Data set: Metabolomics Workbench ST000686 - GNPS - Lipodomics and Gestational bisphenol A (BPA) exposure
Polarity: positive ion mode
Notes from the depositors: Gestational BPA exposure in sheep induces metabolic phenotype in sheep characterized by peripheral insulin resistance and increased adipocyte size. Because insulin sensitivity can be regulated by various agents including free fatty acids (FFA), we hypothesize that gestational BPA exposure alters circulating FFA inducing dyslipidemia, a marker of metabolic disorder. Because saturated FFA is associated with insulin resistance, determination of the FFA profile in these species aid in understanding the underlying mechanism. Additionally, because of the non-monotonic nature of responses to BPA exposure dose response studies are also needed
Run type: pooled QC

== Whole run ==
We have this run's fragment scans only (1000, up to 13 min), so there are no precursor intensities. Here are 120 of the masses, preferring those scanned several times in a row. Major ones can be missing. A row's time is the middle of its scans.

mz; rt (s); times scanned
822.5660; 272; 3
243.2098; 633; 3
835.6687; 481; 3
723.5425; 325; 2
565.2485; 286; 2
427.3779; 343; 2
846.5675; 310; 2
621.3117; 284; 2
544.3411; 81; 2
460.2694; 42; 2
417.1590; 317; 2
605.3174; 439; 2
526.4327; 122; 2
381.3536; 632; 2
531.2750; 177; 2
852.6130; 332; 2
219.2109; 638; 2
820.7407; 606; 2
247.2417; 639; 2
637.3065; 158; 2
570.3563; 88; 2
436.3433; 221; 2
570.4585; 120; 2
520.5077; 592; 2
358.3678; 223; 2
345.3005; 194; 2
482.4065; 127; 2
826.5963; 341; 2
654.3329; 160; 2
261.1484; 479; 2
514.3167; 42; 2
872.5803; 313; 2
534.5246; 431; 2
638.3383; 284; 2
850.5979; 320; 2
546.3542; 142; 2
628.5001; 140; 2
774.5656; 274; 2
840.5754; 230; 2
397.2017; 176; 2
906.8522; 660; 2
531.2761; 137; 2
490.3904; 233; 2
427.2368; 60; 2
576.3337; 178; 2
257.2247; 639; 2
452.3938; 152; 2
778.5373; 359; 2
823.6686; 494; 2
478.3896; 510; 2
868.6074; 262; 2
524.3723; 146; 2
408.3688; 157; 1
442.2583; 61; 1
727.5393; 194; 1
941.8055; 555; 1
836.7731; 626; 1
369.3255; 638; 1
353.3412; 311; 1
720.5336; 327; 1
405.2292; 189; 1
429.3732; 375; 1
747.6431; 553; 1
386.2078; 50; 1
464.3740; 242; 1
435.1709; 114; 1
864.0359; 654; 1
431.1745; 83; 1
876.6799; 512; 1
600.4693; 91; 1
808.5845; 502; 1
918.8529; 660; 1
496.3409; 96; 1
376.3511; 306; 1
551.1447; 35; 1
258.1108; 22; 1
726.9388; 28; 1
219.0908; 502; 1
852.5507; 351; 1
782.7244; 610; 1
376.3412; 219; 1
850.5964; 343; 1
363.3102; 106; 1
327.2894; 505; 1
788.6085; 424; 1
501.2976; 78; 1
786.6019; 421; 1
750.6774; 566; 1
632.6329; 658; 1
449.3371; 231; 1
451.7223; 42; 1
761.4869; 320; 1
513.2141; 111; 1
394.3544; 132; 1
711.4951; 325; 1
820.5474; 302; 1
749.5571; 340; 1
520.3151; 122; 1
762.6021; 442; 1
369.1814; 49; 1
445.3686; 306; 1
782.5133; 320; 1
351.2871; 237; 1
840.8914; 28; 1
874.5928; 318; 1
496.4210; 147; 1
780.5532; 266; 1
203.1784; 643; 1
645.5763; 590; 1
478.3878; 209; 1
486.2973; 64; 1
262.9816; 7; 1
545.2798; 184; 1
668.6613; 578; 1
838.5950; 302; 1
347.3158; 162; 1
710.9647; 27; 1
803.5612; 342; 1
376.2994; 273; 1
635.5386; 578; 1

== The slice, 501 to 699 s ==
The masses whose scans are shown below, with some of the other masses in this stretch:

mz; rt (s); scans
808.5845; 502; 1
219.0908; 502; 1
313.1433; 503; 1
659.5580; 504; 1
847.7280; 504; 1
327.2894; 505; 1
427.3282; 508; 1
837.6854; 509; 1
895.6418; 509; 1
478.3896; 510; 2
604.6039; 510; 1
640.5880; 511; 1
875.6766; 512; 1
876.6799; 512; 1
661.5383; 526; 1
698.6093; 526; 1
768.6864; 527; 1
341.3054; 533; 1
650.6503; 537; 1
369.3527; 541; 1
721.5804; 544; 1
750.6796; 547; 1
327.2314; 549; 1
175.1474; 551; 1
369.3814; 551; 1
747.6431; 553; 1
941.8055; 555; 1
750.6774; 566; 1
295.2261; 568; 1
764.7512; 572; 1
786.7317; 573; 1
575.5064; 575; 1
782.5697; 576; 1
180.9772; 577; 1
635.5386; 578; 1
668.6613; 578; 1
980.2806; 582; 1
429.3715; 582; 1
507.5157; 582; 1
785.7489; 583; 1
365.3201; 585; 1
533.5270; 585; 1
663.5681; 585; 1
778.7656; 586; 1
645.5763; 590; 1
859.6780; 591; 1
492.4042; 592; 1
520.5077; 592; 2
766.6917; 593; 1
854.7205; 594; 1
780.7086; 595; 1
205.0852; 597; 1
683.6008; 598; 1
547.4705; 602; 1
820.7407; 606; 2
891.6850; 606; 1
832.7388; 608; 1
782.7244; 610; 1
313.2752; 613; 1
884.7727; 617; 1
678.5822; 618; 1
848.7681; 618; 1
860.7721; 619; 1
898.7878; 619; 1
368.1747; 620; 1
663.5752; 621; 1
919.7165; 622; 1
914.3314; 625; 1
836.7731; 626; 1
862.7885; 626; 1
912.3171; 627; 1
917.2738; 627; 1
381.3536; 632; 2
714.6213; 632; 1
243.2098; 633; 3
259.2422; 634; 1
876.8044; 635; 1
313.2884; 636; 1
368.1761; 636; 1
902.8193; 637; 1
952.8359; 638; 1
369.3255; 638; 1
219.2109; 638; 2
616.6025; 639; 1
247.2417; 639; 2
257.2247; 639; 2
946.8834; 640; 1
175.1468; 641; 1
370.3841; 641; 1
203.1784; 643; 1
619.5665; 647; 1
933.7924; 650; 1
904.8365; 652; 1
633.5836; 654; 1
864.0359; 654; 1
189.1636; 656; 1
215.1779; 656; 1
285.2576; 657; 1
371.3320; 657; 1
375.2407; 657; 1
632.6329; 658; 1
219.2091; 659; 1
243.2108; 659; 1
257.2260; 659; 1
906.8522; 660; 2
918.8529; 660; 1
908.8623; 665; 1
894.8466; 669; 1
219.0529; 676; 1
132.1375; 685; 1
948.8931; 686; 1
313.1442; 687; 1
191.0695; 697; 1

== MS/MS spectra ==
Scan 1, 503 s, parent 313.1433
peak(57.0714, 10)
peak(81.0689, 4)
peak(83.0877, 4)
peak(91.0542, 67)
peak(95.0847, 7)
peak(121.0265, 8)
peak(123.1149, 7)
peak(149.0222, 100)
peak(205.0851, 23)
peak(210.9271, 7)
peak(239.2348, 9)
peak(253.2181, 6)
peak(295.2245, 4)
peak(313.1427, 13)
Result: Likely Benzyl butyl phthalate, CCCCOC(=O)c1ccccc1C(=O)OCc1ccccc1 or a close isomer (C19H20O4, [M+H]+). Estimated probability 0.78.
Peak formulas, by exact mass:
- 313.1427 precursor
- 205.0851 C12H13O3+
- 149.0222 C8H5O3+
- 95.0847 C7H11+
- 91.0542 C7H7+
Ranked candidates for C19H20O4 [M+H]+:
- Benzyl butyl phthalate, CCCCOC(=O)c1ccccc1C(=O)OCc1ccccc1, p=43%
- something else, p=57%

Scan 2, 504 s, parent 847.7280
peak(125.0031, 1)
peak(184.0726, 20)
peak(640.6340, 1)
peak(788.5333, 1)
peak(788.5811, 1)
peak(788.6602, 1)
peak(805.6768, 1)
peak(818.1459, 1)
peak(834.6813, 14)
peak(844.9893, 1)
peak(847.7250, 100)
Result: Likely the lipid PC O-40:1 (C48H96NO7P, [M+NH4]+). Estimated probability 0.72.
Peak formulas, by exact mass:
- 847.7250 precursor
- 805.6768 C45H94N2O7P+ loss of C3H6
- 184.0726 C5H15NO4P+

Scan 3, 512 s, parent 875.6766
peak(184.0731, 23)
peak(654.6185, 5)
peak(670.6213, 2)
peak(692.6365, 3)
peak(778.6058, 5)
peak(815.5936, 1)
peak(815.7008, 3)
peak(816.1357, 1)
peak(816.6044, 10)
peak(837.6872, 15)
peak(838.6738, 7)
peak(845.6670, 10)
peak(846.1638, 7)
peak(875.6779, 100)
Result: Neutral losses: CH2O to 845.6670, C3H9N to 816.6044. Formula: undetermined. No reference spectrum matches.

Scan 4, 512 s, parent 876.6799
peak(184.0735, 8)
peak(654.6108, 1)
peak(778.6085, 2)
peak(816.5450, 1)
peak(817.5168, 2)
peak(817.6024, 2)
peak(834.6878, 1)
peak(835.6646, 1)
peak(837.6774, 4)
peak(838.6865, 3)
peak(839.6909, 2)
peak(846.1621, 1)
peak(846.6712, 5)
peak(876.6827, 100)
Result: Ion formula probably C52H95NO7P+. Another ion of the same compound would help confirm this. Estimated probability 0.53.
Peak formulas, by exact mass:
- 876.6827 precursor
- 846.6712 C51H93NO6P+ loss of CH2O
- 837.6774 C50H94O7P+ loss of C2HN
- 817.6024 C49H86O7P+ loss of C3H9N
- 778.6085 C46H85NO6P+ loss of C6H10O
- 184.0735 C5H15NO4P+

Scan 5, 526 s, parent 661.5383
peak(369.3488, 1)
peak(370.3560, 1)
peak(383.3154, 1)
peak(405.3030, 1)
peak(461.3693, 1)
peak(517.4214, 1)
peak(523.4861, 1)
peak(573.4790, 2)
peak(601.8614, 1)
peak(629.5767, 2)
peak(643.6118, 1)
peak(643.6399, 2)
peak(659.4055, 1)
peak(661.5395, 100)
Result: Ion formula probably C39H74NaO6+. A better scan would help confirm this.

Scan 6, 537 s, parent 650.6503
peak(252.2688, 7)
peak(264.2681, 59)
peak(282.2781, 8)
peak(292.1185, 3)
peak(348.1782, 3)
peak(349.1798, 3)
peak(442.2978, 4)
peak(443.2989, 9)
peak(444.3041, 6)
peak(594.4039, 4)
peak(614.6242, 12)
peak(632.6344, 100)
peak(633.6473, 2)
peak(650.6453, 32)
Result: Tentatively the lipid Cer 42:1;O2 (C42H83NO3, [M+H]+). Estimated probability 0.54.
Peak formulas, by exact mass:
- 650.6453 precursor
- 632.6344 C42H82NO2+ loss of H2O
- 614.6242 C42H80NO+ loss of 2 H2O
- 282.2781 C18H36NO+
- 264.2681 C18H34N+
- 252.2688 C17H34N+

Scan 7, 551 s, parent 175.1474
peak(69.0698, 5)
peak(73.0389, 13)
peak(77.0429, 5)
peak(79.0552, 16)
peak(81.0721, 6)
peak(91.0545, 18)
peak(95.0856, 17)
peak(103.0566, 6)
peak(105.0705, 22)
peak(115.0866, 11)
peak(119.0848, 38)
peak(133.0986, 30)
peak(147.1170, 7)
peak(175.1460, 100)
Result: Neutral losses: C4H8 to 119.0848. Small ions: 147.1170 C11H15+, 105.0705 C8H9+, 95.0856 C7H11+, 91.0545 C7H7+, 79.0552 C6H7+, 69.0698 C5H9+. Often a marker: 91.0545 (benzyl or tropylium); isomers are possible. Formula: undetermined. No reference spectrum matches.

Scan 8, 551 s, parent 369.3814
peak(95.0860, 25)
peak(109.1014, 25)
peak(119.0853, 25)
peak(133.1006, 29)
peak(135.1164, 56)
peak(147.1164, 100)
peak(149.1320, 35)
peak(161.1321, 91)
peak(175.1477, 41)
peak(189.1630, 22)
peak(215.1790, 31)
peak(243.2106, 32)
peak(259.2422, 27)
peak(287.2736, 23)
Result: Small ions: 119.0853 C9H11+, 109.1014 C8H13+, 95.0860 C7H11+. Candidate ion formulas, none certain: C23H49N2O+, score 0.09. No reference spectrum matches.

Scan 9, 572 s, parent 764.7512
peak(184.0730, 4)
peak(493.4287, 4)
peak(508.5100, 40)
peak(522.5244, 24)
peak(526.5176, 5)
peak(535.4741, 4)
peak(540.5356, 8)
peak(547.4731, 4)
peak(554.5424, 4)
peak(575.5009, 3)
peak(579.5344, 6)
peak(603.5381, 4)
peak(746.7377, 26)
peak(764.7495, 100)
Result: Ion formula probably C49H98NO4+. Estimated probability 0.54.
Peak formulas, by exact mass:
- 764.7495 precursor
- 746.7377 C49H96NO3+ loss of H2O
- 579.5344 C37H71O4+
- 540.5356 C34H70NO3+
- 526.5176 C33H68NO3+
- 522.5244 C34H68NO2+
- 508.5100 C33H66NO2+

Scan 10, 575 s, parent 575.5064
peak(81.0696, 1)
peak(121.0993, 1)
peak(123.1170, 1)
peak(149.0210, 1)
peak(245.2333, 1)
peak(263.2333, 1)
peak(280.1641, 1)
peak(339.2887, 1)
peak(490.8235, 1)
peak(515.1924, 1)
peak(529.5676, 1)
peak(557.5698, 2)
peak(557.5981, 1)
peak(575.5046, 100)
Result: Small ions: 123.1170 C9H15+, 81.0696 C6H9+. Formula: undetermined. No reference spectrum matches.

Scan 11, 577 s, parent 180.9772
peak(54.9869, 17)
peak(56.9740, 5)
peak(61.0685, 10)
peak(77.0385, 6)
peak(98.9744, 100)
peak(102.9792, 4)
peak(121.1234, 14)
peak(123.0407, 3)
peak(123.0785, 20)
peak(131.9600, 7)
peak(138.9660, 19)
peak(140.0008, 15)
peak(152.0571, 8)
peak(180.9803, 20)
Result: Reads as inorganic or metal-containing ion. Estimated probability 0.80.

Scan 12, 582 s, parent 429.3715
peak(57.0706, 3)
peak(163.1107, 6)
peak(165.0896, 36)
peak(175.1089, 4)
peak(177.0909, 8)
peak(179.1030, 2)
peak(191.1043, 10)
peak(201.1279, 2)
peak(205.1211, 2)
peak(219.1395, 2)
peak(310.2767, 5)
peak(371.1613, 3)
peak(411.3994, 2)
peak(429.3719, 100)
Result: Ion formula C29H49O2+; adduct and structure open. A better scan would help confirm this. Estimated probability 0.95.
Peak formulas, by exact mass:
- 429.3719 precursor
- 219.1395 C14H19O2+
- 205.1211 C13H17O2+
- 201.1279 C14H17O+
- 177.0909 C11H13O2+
- 165.0896 C10H13O2+
- 163.1107 C11H15O+
- 57.0706 C4H9+

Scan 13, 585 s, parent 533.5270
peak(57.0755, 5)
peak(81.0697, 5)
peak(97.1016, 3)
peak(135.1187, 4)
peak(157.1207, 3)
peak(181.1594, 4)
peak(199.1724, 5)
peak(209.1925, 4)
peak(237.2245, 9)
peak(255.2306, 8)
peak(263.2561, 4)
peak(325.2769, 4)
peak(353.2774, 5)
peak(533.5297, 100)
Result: Small ions: 97.1016 C7H13+, 81.0697 C6H9+. Formula: undetermined. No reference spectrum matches.

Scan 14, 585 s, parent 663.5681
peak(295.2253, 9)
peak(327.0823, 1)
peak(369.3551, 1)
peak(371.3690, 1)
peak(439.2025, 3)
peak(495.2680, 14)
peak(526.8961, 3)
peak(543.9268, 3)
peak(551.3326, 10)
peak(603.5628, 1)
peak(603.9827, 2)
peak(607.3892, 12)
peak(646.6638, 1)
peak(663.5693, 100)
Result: Ion formula C45H75O3+; adduct and structure open. A better scan would help confirm this.

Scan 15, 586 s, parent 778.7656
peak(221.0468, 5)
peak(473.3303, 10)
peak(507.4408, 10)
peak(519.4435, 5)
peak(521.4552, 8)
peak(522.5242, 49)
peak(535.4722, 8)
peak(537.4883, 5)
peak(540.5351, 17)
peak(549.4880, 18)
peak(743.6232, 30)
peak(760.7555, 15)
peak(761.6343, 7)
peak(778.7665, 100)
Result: Ion formula probably C50H100NO4+.

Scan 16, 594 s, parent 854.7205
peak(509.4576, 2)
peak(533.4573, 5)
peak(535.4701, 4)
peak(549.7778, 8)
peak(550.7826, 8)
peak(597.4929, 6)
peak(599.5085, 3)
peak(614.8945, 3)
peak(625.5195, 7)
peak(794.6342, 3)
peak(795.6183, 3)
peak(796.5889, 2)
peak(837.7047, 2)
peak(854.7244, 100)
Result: Ion formula probably C54H96NO6+. Estimated probability 0.76.
Peak formulas, by exact mass:
- 854.7244 precursor
- 625.5195 C41H69O4+
- 535.4701 C34H63O4+
- 533.4573 C34H61O4+
- 509.4576 C32H61O4+

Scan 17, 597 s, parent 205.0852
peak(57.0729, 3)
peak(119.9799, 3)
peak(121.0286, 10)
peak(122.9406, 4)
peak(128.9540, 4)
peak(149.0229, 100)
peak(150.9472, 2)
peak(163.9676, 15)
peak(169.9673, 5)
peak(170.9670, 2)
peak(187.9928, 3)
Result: Likely Monobutyl phthalate, CCCCOC(=O)c1ccccc1C(=O)O or a close isomer (C12H14O4, [M+H-H2O]+). Estimated probability 0.83. Class: Benzene and substituted derivatives.
Peak formulas, by exact mass:
- 149.0229 C8H5O3+ loss of C4H8
- 121.0286 C7H5O2+ loss of C5H8O
Ranked candidates for C12H14O4 [M+H-H2O]+:
- Monobutyl phthalate, CCCCOC(=O)c1ccccc1C(=O)O, p=40%
- something else, p=60%

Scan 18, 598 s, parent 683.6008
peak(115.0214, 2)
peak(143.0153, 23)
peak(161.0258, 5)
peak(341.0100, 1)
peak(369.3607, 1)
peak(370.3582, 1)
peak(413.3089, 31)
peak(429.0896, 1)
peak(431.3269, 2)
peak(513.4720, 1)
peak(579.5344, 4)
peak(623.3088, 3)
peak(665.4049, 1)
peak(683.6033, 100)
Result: Tentatively octadecyl 3-(3-octadecoxy-3-oxopropyl)sulfanylpropanoate, CCCCCCCCCCCCCCCCCCOC(=O)CCSCCC(=O)OCCCCCCCCCCCCCCCCCC or a related isomer (C42H82O4S, [M+H]+). A better scan would help confirm this. Estimated probability 0.57.
Peak formulas, by exact mass:
- 683.6033 precursor
- 579.5344 C37H71O4+
- 413.3089 C24H45O3S+
- 161.0258 C6H9O3S+
- 143.0153 C6H7O2S+
- 115.0214 C5H7OS+

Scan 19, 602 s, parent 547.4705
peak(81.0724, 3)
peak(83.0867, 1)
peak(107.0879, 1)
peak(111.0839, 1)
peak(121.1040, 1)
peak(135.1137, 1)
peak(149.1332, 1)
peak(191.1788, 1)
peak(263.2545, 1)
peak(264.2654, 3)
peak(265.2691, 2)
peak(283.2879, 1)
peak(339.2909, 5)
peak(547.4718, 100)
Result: Ion formula probably C35H63O4+. A better scan would help confirm this.

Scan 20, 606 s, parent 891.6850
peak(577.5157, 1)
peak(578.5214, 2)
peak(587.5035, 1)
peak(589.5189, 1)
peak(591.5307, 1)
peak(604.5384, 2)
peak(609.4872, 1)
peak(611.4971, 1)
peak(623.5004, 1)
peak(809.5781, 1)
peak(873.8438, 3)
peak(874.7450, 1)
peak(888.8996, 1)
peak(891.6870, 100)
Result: Ion formula probably C55H96KO6+. Another ion of the same compound would help confirm this. Estimated probability 0.73.
Peak formulas, by exact mass:
- 891.6870 precursor
- 589.5189 C38H69O4+
- 587.5035 C38H67O4+
- 577.5157 C37H69O4+

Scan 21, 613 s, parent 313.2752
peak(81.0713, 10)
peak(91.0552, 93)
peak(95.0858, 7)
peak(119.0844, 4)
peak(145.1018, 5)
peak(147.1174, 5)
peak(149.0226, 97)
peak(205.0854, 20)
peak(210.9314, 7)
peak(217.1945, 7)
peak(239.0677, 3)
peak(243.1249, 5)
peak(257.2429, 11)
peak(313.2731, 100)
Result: Ion formula probably C19H37O3+.

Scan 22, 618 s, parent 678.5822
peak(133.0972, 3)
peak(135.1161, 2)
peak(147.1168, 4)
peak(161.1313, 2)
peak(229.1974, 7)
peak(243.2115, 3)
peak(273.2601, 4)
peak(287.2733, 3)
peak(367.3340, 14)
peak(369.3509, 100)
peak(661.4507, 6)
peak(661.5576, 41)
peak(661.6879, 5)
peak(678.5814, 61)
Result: Tentatively the lipid CE 18:4;O (C45H72O3, [M+NH4]+). Estimated probability 0.74.
Peak formulas, by exact mass:
- 678.5814 precursor
- 661.5576 C45H73O3+ loss of NH3
- 369.3509 C27H45+
- 367.3340 C27H43+

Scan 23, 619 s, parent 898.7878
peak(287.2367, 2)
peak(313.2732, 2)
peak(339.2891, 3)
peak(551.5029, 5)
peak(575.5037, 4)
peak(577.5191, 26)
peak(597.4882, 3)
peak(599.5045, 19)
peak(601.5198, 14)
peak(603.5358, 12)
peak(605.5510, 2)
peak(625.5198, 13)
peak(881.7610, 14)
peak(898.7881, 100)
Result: [M+NH4]+ of TG 54:5, C57H100O6 (rule-based lipid annotation). Only the total of carbons and double bonds is known.
Peak formulas, by exact mass:
- 898.7881 precursor
- 881.7610 C57H101O6+ loss of NH3
- 625.5198 C41H69O4+
- 605.5510 C39H73O4+
- 603.5358 C39H71O4+
- 601.5198 C39H69O4+
- 599.5045 C39H67O4+
- 597.4882 C39H65O4+
- 577.5191 C37H69O4+
- 575.5037 C37H67O4+
- 551.5029 C35H67O4+
- 339.2891 C21H39O3+
- 313.2732 C19H37O3+
- 287.2367 C20H31O+

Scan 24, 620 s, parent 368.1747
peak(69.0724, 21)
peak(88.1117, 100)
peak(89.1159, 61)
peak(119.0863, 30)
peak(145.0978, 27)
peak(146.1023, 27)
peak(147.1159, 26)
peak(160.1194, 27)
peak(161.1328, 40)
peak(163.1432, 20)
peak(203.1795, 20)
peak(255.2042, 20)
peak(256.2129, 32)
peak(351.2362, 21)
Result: Small ions: 163.1432 C7H19N2O2+, 161.1328 C12H17+, 119.0863 C9H11+, 88.1117 C5H14N+. Formula: undetermined. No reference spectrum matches.

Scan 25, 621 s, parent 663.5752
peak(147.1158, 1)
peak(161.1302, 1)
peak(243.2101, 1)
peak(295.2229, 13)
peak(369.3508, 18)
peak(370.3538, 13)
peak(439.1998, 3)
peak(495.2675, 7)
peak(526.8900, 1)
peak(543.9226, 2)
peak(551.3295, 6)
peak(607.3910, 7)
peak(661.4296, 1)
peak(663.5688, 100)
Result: Ion formula C45H75O3+; adduct and structure open. A better scan would help confirm this.

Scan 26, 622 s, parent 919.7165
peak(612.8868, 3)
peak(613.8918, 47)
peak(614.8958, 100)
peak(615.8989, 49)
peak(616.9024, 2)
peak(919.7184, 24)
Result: Elutes with scan 23, and the two masses fit one molecule, C57H100O6, as [M+NH4]+ there and [M+K]+ here. The ion is then C57H100KO6+.

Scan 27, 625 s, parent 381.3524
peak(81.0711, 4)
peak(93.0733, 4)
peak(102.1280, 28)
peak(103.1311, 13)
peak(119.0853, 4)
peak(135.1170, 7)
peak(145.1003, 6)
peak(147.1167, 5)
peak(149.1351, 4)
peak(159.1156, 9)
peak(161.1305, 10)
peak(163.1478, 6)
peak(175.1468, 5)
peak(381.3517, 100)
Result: Ion formula probably C28H45+.

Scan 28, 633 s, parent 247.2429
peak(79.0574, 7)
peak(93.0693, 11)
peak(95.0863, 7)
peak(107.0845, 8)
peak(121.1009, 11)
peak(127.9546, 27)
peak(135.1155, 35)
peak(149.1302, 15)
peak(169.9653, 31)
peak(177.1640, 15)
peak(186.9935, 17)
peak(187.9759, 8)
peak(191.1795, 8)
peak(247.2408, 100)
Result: Ion formula C18H31+; adduct and structure open.

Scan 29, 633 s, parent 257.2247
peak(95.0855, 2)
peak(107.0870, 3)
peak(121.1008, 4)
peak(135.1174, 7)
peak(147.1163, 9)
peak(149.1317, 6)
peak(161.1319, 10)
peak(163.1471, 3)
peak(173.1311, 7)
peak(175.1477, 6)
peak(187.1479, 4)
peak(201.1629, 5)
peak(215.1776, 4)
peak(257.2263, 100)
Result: [M+H-2H2O]+ of C19H32O2; best candidate, uncertain: Androstane-3,17-diol, CC12CCC3C(CCC4CC(O)CCC43C)C1CCC2O. Estimated probability 0.64.
Peak formulas, by exact mass:
- 257.2263 precursor
- 215.1776 C16H23+ loss of C3H6
- 201.1629 C15H21+ loss of C4H8
- 187.1479 C14H19+ loss of C5H10
- 175.1477 C13H19+ loss of C6H10
- 173.1311 C13H17+ loss of C6H12
- 163.1471 C12H19+ loss of C7H10
- 161.1319 C12H17+ loss of C7H12
- 149.1317 C11H17+
- 147.1163 C11H15+
- 135.1174 C10H15+
- 121.1008 C9H13+
- 95.0855 C7H11+
Ranked candidates for C19H32O2 [M+H-2H2O]+:
- Androstane-3,17-diol, CC12CCC3C(CCC4CC(O)CCC43C)C1CCC2O, p=64%
- something else, p=36%

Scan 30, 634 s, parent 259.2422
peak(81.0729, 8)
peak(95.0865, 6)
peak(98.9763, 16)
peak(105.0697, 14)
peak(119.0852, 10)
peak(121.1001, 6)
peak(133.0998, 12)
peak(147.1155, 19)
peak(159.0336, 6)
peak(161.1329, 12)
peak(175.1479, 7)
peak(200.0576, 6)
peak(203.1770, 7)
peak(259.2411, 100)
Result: Ion formula probably C19H31+. Estimated probability 0.73.
Peak formulas, by exact mass:
- 259.2411 precursor
- 175.1479 C13H19+ loss of C6H12
- 161.1329 C12H17+ loss of C7H14
- 147.1155 C11H15+
- 133.0998 C10H13+
- 121.1001 C9H13+
- 119.0852 C9H11+
- 105.0697 C8H9+
- 95.0865 C7H11+

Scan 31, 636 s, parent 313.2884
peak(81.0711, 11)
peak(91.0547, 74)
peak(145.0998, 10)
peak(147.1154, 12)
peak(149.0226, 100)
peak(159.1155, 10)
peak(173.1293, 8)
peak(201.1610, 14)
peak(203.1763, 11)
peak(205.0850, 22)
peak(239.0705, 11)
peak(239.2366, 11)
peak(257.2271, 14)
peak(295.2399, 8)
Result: Small ions: 91.0547 C7H7+, 81.0711 C6H9+. Often a marker: 91.0547 (benzyl or tropylium); isomers are possible. Formula: undetermined. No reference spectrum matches.

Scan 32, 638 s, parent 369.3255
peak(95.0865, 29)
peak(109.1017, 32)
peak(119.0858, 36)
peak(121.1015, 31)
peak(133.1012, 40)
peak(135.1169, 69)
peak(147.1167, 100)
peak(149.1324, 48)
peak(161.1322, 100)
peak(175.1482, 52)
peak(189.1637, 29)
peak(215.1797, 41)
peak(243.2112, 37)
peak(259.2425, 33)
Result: Small ions: 161.1322 C12H17+, 149.1324 C11H17+, 147.1167 C11H15+, 135.1169 C10H15+, 133.1012 C10H13+, 121.1015 C9H13+, 119.0858 C9H11+, 109.1017 C8H13+, 95.0865 C7H11+. Candidate ion formulas, none certain: C25H41N2+, score 0.27. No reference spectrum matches.

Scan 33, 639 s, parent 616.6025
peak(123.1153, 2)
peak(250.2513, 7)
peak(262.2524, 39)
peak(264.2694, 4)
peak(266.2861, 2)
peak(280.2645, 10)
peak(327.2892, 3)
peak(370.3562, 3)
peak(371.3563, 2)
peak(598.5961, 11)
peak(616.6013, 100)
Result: Tentatively the lipid Cer 41:2;O2 (C41H79NO3, [M+H-H2O]+). Estimated probability 0.55.
Peak formulas, by exact mass:
- 616.6013 precursor
- 598.5961 C41H76NO+ loss of H2O
- 280.2645 C18H34NO+
- 266.2861 C18H36N+
- 264.2694 C18H34N+
- 262.2524 C18H32N+
- 250.2513 C17H32N+
- 123.1153 C9H15+

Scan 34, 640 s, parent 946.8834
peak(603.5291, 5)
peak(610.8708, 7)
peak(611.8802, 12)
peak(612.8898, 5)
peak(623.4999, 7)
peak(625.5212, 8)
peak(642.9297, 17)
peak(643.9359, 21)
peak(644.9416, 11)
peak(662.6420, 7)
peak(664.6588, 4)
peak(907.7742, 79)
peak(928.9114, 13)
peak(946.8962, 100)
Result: Ion formula probably C60H116NO6+.

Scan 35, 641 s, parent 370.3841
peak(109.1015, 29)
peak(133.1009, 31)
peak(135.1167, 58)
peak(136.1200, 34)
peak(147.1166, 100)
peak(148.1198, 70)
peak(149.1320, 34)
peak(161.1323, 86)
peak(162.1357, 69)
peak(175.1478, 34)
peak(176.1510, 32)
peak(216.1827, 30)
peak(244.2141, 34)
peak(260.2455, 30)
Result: Small ions: 161.1323 C12H17+, 147.1166 C11H15+, 135.1167 C10H15+, 133.1009 C10H13+, 109.1015 C8H13+. Formula: undetermined. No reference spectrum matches.

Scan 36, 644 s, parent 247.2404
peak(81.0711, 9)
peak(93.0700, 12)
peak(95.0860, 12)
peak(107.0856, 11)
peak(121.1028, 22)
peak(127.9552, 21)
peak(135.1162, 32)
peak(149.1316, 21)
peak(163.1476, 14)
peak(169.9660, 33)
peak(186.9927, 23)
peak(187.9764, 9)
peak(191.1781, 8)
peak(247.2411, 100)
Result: Ion formula C18H31+; adduct and structure open. Estimated probability 0.91.
Peak formulas, by exact mass:
- 247.2411 precursor
- 191.1781 C14H23+ loss of C4H8
- 163.1476 C12H19+ loss of C6H12
- 149.1316 C11H17+ loss of C7H14
- 135.1162 C10H15+
- 107.0856 C8H11+
- 95.0860 C7H11+
- 93.0700 C7H9+
- 81.0711 C6H9+

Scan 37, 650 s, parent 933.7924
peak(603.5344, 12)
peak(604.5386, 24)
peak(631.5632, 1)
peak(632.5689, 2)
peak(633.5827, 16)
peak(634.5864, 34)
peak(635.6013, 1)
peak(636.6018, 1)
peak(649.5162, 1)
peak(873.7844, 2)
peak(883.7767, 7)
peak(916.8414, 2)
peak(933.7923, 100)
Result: Ion formula probably C61H105O6+.
Peak formulas, by exact mass:
- 933.7923 precursor
- 883.7767 C57H103O6+ loss of C4H2
- 649.5162 C43H69O4+
- 633.5827 C41H77O4+
- 603.5344 C39H71O4+

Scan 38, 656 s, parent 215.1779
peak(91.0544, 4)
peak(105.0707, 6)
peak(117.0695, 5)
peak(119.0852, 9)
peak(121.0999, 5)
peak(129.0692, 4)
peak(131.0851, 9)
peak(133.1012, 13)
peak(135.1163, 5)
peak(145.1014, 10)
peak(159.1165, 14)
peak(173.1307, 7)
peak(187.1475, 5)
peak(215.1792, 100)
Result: Ion formula C16H23+; adduct and structure open. A better scan would help confirm this. Estimated probability 0.91.
Peak formulas, by exact mass:
- 215.1792 precursor
- 187.1475 C14H19+ loss of C2H4
- 173.1307 C13H17+ loss of C3H6
- 159.1165 C12H15+ loss of C4H8
- 145.1014 C11H13+ loss of C5H10
- 135.1163 C10H15+ loss of C6H8
- 133.1012 C10H13+ loss of C6H10
- 131.0851 C10H11+ loss of C6H12
- 129.0692 C10H9+ loss of C6H14
- 121.0999 C9H13+ loss of C7H10
- 119.0852 C9H11+ loss of C7H12
- 117.0695 C9H9+ loss of C7H14
- 105.0707 C8H9+
- 91.0544 C7H7+

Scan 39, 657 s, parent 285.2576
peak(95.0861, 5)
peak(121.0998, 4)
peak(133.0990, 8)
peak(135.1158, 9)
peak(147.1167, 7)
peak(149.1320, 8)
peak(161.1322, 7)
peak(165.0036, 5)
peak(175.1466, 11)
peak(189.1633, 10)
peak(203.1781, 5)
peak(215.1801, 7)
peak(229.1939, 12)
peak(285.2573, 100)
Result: [M+H-2H2O]+ of C21H36O2; best candidate, uncertain: pregnanediol, CC(O)C1CCC2C3CCC4CC(O)CCC4(C)C3CCC12C. Estimated probability 0.52.
Peak formulas, by exact mass:
- 285.2573 precursor
- 229.1939 C17H25+ loss of C4H8
- 215.1801 C16H23+ loss of C5H10
- 203.1781 C15H23+ loss of C6H10
- 189.1633 C14H21+ loss of C7H12
- 175.1466 C13H19+
- 161.1322 C12H17+
- 149.1320 C11H17+
- 147.1167 C11H15+
- 135.1158 C10H15+
- 121.0998 C9H13+
- 95.0861 C7H11+
Ranked candidates for C21H36O2 [M+H-2H2O]+:
- pregnanediol, CC(O)C1CCC2C3CCC4CC(O)CCC4(C)C3CCC12C, p=52%
- something else, p=48%

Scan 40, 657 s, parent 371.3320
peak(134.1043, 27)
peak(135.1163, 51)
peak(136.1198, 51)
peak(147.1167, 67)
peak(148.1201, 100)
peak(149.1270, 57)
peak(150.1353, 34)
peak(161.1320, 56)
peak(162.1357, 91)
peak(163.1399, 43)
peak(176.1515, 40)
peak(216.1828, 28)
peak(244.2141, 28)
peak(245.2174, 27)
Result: Small ions: 149.1270 C6H17N2O2+, 147.1167 C11H15+. Formula: undetermined. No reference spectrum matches.

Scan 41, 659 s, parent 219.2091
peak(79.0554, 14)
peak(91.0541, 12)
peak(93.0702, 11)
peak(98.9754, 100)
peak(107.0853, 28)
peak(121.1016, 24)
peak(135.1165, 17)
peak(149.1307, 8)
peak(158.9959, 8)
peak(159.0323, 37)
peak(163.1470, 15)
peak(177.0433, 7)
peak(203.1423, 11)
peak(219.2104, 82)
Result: Ion formula probably C16H27+. The call may need more than this one scan.

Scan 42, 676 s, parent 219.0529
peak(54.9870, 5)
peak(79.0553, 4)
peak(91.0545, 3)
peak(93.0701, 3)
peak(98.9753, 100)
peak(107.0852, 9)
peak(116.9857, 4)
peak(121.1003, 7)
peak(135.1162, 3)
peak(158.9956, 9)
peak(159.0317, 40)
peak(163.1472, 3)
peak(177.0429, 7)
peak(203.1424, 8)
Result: Reads as metal adduct ion. Estimated probability 0.60.

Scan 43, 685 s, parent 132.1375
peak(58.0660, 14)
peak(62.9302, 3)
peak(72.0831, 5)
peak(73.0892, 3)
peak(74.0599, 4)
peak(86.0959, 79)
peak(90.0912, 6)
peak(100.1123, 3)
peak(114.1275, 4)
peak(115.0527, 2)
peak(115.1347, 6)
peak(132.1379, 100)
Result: Likely formula C7H17NO ([M+H]+, ion C7H18NO+). Estimated probability 0.90.
Peak formulas, by exact mass:
- 132.1379 precursor
- 114.1275 C7H16N+ loss of H2O
- 90.0912 C4H12NO+ loss of C3H6
- 86.0959 C5H12N+ loss of C2H6O
- 74.0599 C3H8NO+ loss of C4H10
- 58.0660 C3H8N+ loss of C4H10O

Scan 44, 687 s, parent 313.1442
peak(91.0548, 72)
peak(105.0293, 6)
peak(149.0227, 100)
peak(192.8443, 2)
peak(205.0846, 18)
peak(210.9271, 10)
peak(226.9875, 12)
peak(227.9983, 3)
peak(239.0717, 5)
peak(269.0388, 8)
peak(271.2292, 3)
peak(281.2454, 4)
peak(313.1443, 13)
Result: Likely Benzyl butyl phthalate, CCCCOC(=O)c1ccccc1C(=O)OCc1ccccc1 or a close isomer (C19H20O4, [M+H]+). Estimated probability 0.79. Class: Benzene and substituted derivatives.
Peak formulas, by exact mass:
- 313.1443 precursor
- 239.0717 C15H11O3+ loss of C4H10O
- 205.0846 C12H13O3+
- 149.0227 C8H5O3+
- 91.0548 C7H7+
Ranked candidates for C19H20O4 [M+H]+:
- Benzyl butyl phthalate, CCCCOC(=O)c1ccccc1C(=O)OCc1ccccc1, p=44%
- something else, p=56%

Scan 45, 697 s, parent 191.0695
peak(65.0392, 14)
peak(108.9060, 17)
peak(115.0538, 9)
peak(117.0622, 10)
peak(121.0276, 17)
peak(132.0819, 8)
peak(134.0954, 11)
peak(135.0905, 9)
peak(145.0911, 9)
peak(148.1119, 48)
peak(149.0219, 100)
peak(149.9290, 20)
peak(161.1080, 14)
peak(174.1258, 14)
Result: Neutral losses: C3H6 to 149.0219. Small ions: 65.0392 C5H5+. Formula: undetermined. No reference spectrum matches.

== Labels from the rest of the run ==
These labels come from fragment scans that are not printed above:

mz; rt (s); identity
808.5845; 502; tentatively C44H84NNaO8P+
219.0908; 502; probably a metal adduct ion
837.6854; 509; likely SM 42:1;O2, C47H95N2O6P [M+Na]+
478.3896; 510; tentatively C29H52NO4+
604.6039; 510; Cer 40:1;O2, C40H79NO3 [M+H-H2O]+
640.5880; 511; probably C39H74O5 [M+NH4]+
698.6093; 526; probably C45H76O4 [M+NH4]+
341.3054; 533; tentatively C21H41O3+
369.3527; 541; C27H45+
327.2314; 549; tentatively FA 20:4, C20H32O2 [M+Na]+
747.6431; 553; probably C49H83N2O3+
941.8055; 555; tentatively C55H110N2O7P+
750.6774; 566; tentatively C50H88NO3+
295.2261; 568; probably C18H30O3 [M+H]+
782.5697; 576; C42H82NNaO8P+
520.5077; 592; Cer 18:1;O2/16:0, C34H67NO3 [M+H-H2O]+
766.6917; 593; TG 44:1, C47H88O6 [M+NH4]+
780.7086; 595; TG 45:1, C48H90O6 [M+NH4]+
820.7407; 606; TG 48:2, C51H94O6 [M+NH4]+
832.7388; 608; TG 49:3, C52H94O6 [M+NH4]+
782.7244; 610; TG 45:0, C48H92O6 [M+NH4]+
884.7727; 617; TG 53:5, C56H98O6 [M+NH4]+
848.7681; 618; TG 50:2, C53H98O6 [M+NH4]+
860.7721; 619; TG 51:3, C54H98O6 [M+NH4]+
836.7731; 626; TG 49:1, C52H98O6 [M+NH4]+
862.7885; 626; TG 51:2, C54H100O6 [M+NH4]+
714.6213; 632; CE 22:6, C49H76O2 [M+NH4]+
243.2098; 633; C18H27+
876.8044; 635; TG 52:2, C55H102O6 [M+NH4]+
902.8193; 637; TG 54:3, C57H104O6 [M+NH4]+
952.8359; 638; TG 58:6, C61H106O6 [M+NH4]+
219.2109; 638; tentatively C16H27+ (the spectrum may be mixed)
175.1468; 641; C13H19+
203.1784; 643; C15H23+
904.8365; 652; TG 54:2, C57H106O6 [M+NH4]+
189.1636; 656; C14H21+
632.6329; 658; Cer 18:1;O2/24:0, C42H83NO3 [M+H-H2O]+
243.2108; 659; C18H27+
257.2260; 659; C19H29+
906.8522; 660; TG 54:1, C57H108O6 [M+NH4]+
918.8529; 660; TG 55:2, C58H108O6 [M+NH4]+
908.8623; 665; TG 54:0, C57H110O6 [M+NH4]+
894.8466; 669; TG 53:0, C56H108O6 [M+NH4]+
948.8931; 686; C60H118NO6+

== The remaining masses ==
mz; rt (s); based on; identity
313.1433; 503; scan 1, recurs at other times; likely Benzyl butyl phthalate or an isomer, C19H20O4 [M+H]+, usually a lab contaminant (perhaps background, or a peak's tail)
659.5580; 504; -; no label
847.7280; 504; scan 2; likely PC O-40:1, C48H96NO7P [M+NH4]+
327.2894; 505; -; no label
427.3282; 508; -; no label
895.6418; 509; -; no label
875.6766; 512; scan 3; no label
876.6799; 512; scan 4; tentatively C52H95NO7P+
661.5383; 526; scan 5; tentatively C39H74NaO6+
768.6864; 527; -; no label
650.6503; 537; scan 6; tentatively Cer 42:1;O2, C42H83NO3 [M+H]+
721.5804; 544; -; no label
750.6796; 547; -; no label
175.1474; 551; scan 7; no label
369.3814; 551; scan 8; no label
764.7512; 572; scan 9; tentatively C49H98NO4+
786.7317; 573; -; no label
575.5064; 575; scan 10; no label
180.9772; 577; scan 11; probably an inorganic or metal-containing ion
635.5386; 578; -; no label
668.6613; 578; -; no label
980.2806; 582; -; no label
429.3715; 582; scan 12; probably C29H49O2+
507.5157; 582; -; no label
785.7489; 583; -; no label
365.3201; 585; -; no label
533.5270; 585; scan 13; no label
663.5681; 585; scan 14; probably C45H75O3+
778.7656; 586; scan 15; tentatively C50H100NO4+
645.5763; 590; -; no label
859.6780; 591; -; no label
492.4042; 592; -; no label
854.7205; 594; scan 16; tentatively C54H96NO6+
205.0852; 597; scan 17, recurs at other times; likely Monobutyl phthalate or an isomer, C12H14O4 [M+H-H2O]+, usually a lab contaminant (perhaps background, or a peak's tail)
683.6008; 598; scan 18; tentatively octadecyl 3-(3-octadecoxy-3-oxopropyl)sulfanylpropanoate or an isomer, C42H82O4S [M+H]+, usually a lab contaminant
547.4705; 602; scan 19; tentatively C35H63O4+
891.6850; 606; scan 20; tentatively C55H96KO6+
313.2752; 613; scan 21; tentatively C19H37O3+
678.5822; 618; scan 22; tentatively CE 18:4;O, C45H72O3 [M+NH4]+
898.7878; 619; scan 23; TG 54:5, C57H100O6 [M+NH4]+
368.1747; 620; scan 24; no label
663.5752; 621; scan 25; probably C45H75O3+
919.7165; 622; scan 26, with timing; probably [M+K]+ of the molecule that gives 898.7878 (TG 54:5)
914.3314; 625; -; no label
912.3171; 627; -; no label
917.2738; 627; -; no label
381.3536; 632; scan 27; tentatively C28H45+
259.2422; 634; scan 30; tentatively C19H31+
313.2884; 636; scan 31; no label
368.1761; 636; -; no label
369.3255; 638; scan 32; no label
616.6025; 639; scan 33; tentatively Cer 41:2;O2, C41H79NO3 [M+H-H2O]+
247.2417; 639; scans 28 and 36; probably C18H31+
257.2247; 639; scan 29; tentatively Androstane-3,17-diol, C19H32O2 [M+H-2H2O]+
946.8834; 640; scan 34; tentatively C60H116NO6+
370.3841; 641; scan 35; no label
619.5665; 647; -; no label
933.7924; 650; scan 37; tentatively C61H105O6+
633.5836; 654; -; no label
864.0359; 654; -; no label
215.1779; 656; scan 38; probably C16H23+
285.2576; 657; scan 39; tentatively pregnanediol, C21H36O2 [M+H-2H2O]+
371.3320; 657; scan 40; no label
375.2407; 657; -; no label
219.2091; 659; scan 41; tentatively C16H27+
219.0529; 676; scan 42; probably a metal adduct ion
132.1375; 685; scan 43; probably C7H17NO [M+H]+
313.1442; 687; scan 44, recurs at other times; likely Benzyl butyl phthalate or an isomer, C19H20O4 [M+H]+, usually a lab contaminant (perhaps background, or a peak's tail)
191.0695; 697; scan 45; no label

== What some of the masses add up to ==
- At 619 s, 2 masses probably come from one molecule, TG 54:5 (C57H100O6): 898.7878 [M+NH4]+ and 919.7165 [M+K]+.